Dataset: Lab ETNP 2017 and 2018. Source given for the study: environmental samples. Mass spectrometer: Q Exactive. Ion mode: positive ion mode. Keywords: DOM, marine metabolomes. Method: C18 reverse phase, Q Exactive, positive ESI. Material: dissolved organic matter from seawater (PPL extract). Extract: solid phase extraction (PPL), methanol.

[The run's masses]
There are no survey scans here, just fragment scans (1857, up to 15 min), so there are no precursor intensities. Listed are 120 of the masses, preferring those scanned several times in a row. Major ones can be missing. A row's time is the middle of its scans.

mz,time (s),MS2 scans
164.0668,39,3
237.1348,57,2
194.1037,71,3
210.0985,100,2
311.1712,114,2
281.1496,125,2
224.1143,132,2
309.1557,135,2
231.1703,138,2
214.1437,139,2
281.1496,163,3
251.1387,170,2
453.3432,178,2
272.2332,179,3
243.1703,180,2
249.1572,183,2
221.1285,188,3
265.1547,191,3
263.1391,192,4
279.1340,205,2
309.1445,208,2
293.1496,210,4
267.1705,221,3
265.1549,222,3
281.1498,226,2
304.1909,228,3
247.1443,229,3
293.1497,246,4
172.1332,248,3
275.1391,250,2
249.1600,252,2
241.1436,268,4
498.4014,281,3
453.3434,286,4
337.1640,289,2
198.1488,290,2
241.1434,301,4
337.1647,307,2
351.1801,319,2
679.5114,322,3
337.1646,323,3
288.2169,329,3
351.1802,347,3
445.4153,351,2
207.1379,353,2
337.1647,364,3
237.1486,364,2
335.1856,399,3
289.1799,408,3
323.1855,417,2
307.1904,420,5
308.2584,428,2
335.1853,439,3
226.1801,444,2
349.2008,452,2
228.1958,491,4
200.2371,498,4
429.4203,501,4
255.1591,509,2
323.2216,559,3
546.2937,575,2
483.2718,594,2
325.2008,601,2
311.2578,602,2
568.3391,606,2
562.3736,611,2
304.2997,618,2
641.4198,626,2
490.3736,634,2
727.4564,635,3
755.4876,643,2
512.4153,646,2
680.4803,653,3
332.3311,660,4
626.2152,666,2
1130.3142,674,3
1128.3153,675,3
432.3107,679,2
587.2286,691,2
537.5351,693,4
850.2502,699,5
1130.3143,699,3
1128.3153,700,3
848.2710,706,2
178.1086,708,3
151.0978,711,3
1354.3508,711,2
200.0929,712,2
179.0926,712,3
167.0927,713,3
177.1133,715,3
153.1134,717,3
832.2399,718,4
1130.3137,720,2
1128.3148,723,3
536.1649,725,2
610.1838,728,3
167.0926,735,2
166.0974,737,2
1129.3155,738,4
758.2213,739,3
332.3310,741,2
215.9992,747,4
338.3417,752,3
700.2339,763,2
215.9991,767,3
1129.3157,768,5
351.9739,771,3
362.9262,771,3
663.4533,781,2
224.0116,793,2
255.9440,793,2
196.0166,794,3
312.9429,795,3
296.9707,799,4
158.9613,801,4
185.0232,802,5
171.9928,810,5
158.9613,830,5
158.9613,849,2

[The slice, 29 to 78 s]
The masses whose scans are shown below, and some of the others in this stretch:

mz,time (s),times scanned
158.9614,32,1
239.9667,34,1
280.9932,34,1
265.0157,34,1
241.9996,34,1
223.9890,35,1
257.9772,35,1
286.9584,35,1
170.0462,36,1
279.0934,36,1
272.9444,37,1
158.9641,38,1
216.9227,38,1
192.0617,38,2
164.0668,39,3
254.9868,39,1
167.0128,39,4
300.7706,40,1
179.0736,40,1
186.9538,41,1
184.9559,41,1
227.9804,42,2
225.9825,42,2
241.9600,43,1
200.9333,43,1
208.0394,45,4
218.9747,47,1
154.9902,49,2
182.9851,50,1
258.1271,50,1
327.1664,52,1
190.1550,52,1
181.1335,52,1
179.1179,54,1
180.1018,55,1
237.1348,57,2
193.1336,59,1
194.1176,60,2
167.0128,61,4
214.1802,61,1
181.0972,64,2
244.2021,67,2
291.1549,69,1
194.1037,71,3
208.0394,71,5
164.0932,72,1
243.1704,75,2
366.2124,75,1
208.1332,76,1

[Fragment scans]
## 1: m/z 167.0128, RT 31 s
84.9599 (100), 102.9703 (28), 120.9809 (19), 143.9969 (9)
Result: Reads as inorganic or metal-containing ion.

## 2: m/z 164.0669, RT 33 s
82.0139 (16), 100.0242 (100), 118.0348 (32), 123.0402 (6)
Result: Probably not a sample metabolite as such: magnesium adduct ion, MgC6H10N3O+.

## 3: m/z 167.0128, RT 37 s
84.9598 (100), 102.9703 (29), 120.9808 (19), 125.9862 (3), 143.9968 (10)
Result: Reads as inorganic or metal-containing ion.

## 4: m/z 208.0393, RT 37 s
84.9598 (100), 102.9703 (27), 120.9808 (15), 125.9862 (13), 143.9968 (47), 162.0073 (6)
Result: Probably not a sample metabolite as such: calcium adduct ion, CaC7H10N3O2+.

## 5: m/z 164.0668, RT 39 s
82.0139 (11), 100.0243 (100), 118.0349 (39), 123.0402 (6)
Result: Probably not a sample metabolite as such: magnesium adduct ion, MgC6H10N3O+.

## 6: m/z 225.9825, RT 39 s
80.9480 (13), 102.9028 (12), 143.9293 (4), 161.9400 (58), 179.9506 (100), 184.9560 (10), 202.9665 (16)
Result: Reads as inorganic or metal-containing ion.

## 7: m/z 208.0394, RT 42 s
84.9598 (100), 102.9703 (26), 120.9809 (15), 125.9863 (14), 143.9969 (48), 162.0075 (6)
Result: Probably not a sample metabolite as such: calcium adduct ion, CaC7H10N3O2+.

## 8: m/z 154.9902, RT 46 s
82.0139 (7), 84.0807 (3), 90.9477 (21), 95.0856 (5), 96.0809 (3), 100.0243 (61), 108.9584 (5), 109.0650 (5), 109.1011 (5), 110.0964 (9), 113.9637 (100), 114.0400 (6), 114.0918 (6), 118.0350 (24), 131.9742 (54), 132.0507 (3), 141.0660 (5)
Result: Probably not a sample metabolite as such: iron adduct ion, FeC4H7N2O+.

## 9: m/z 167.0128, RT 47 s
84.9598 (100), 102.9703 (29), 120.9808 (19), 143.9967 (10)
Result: Reads as inorganic or metal-containing ion.

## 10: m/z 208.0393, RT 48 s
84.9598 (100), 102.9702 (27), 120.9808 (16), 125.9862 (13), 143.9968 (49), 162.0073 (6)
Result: Probably not a sample metabolite as such: calcium adduct ion, CaC7H10N3O2+.

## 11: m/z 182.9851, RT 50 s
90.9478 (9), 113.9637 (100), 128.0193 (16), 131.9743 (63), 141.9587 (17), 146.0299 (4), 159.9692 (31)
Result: Probably not a sample metabolite as such: iron adduct ion, FeC5H7N2O2+. A better scan would help confirm this.

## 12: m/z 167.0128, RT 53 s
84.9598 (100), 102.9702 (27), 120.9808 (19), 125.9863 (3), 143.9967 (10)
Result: Reads as inorganic or metal-containing ion.

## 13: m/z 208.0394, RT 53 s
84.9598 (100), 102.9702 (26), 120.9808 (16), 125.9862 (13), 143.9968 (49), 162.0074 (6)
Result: Probably not a sample metabolite as such: calcium adduct ion, CaC7H10N3O2+.

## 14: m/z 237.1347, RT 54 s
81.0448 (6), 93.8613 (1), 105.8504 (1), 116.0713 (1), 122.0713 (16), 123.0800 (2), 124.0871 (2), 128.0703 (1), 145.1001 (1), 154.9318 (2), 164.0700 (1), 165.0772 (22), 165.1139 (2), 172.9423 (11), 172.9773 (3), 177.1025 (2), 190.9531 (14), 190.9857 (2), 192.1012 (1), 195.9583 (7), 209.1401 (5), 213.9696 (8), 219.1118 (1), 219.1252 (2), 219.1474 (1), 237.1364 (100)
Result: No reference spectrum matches. Formula: undetermined. Losses from the precursor: CO to 209.1401. By mass alone: 165.1139 C8H13N4+, 124.0871 C6H10N3+, 122.0713 C6H8N3+, 81.0448 C4H5N2+.

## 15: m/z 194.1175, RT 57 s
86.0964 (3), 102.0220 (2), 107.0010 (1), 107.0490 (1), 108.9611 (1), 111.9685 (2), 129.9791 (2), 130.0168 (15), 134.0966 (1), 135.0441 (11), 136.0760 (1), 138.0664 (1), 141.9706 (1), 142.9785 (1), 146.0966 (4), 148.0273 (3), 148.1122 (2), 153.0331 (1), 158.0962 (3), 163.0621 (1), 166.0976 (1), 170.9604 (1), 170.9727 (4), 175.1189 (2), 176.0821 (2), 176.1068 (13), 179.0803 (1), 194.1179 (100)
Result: C11H16NO2+; most likely C11H15NO2 as [M+H]+. No structure assigned.
Peak assignments: 86.0964 C5H12N+ (loss of C6H4O2) | 107.0490 C7H7O+ (loss of C4H9NO) | 134.0966 C9H12N+ (loss of C2H4O2) | 135.0441 C8H7O2+ (loss of C3H9N) | 136.0760 C8H10NO+ (loss of C3H6O) | 146.0966 C10H12N+ (loss of CH4O2) | 148.1122 C10H14N+ (loss of CH2O2) | 158.0962 C11H12N+ (loss of 2 H2O) | 176.1068 C11H14NO+ (loss of H2O) | 194.1179 C11H16NO2+ (precursor)

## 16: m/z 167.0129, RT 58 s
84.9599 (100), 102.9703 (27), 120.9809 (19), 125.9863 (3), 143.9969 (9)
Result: Reads as inorganic or metal-containing ion.

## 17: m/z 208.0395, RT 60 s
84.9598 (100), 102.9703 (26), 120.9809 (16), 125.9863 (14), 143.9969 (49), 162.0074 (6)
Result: Probably not a sample metabolite as such: calcium adduct ion, CaC7H10N3O2+.

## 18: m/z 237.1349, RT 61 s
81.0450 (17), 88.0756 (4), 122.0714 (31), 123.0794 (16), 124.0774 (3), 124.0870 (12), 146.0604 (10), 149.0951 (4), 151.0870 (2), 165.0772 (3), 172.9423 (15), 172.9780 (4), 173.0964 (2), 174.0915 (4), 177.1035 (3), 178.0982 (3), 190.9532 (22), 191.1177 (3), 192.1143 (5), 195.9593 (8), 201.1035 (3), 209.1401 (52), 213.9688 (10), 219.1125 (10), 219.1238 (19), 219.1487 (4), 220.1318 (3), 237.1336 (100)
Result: C11H17N4O2+; most likely C11H16N4O2 as [M+H]+. No structure assigned. A better scan would help confirm this.
Peak assignments: 81.0450 C4H5N2+ (loss of C7H12N2O2) | 88.0756 C4H10NO+ (loss of C7H7N3O) | 122.0714 C6H8N3+ (loss of C5H9NO2) | 123.0794 C6H9N3+• | 124.0870 C6H10N3+ (loss of C5H7NO2) | 146.0604 C9H8NO+ (loss of C2H9N3O) | 151.0870 C8H11N2O+ (loss of C3H6N2O) | 165.0772 C7H9N4O+ (loss of C4H8O) | 178.0982 C9H12N3O+ (loss of C2H5NO) | 209.1401 C10H17N4O+ (loss of CO) | 219.1238 C11H15N4O+ (loss of H2O) | 237.1336 C11H17N4O2+ (precursor)
Structure candidates for C11H16N4O2 [M+H]+, most likely first: CC(=O)C(C)N(C=O)Cc1cnc(C)nc1N (in silico) (13%) | CC(=CCO)N(C=O)Cc1cnc(C)nc1N (in silico) (4%) | not listed (83%)

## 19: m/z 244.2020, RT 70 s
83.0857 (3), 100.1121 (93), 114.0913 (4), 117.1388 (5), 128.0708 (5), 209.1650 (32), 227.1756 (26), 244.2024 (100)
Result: Tentatively N'-(6-aminohexyl)hexanediamide, NCCCCCCNC(=O)CCCCC(N)=O (C12H25N3O2, [M+H]+).
Peak assignments: 100.1121 C6H14N+ (loss of C6H12N2O2) | 114.0913 C6H12NO+ (loss of C6H14N2O) | 117.1388 C6H17N2+ (loss of C6H9NO2) | 128.0708 C6H10NO2+ (loss of C6H16N2) | 209.1650 C12H21N2O+ (loss of H2O + NH3) | 227.1756 C12H23N2O2+ (loss of NH3) | 244.2024 C12H26N3O2+ (precursor)
Structure candidates for C12H25N3O2 [M+H]+, most likely first: N'-(6-aminohexyl)hexanediamide, NCCCCCCNC(=O)CCCCC(N)=O (52%) | not listed (48%)

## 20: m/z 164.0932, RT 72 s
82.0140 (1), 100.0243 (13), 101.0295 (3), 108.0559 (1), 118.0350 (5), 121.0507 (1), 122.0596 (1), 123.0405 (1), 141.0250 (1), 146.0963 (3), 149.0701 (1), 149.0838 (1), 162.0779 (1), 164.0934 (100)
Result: Composition C7H10N5+; not identified further.

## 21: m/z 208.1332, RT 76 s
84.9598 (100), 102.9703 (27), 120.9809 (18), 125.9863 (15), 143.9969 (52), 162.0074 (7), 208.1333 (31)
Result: Best ion formula, uncertain: C12H18NO2+. Some main peaks are unassigned, so the spectrum may be mixed.

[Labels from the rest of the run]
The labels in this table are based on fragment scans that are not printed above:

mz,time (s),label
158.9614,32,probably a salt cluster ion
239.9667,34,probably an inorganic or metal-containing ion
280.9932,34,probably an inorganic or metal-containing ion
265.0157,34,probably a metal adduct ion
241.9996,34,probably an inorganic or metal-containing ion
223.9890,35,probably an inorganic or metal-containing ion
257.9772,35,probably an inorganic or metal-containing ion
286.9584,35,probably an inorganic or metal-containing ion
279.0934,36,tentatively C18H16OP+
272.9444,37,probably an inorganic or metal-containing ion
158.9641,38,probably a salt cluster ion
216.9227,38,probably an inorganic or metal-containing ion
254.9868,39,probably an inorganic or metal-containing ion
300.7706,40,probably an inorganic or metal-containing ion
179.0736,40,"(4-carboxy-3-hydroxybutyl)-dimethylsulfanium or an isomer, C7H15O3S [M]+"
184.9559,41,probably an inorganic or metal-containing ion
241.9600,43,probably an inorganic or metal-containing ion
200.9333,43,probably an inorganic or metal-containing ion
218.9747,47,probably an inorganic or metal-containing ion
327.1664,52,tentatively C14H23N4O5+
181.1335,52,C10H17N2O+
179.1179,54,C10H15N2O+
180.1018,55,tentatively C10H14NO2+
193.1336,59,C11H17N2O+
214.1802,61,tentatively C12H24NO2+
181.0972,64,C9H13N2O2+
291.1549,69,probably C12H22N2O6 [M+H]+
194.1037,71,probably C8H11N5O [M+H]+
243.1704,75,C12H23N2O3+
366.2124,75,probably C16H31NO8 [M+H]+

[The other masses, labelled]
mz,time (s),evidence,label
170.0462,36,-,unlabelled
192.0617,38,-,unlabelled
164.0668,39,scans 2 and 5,probably a magnesium adduct ion
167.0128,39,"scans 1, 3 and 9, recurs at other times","probably an inorganic or metal-containing ion (perhaps background, or a peak's tail)"
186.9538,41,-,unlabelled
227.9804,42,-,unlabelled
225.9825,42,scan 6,probably an inorganic or metal-containing ion
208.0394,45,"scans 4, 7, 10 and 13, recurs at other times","probably a calcium adduct ion (perhaps background, or a peak's tail)"
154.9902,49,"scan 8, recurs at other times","probably an iron adduct ion (perhaps background, or a peak's tail)"
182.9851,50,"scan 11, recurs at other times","probably an iron adduct ion (perhaps background, or a peak's tail)"
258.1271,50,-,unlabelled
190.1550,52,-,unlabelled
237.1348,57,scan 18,probably C11H16N4O2 [M+H]+
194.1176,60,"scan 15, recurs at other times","probably C11H15NO2 [M+H]+ (perhaps background, or a peak's tail)"
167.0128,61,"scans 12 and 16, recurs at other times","probably an inorganic or metal-containing ion (perhaps background, or a peak's tail)"
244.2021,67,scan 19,"tentatively N'-(6-aminohexyl)hexanediamide, C12H25N3O2 [M+H]+, usually a lab contaminant"
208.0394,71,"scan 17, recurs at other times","probably a calcium adduct ion (perhaps background, or a peak's tail)"
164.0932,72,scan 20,probably C7H10N5+
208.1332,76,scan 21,tentatively C12H18NO2+ (the spectrum may be mixed)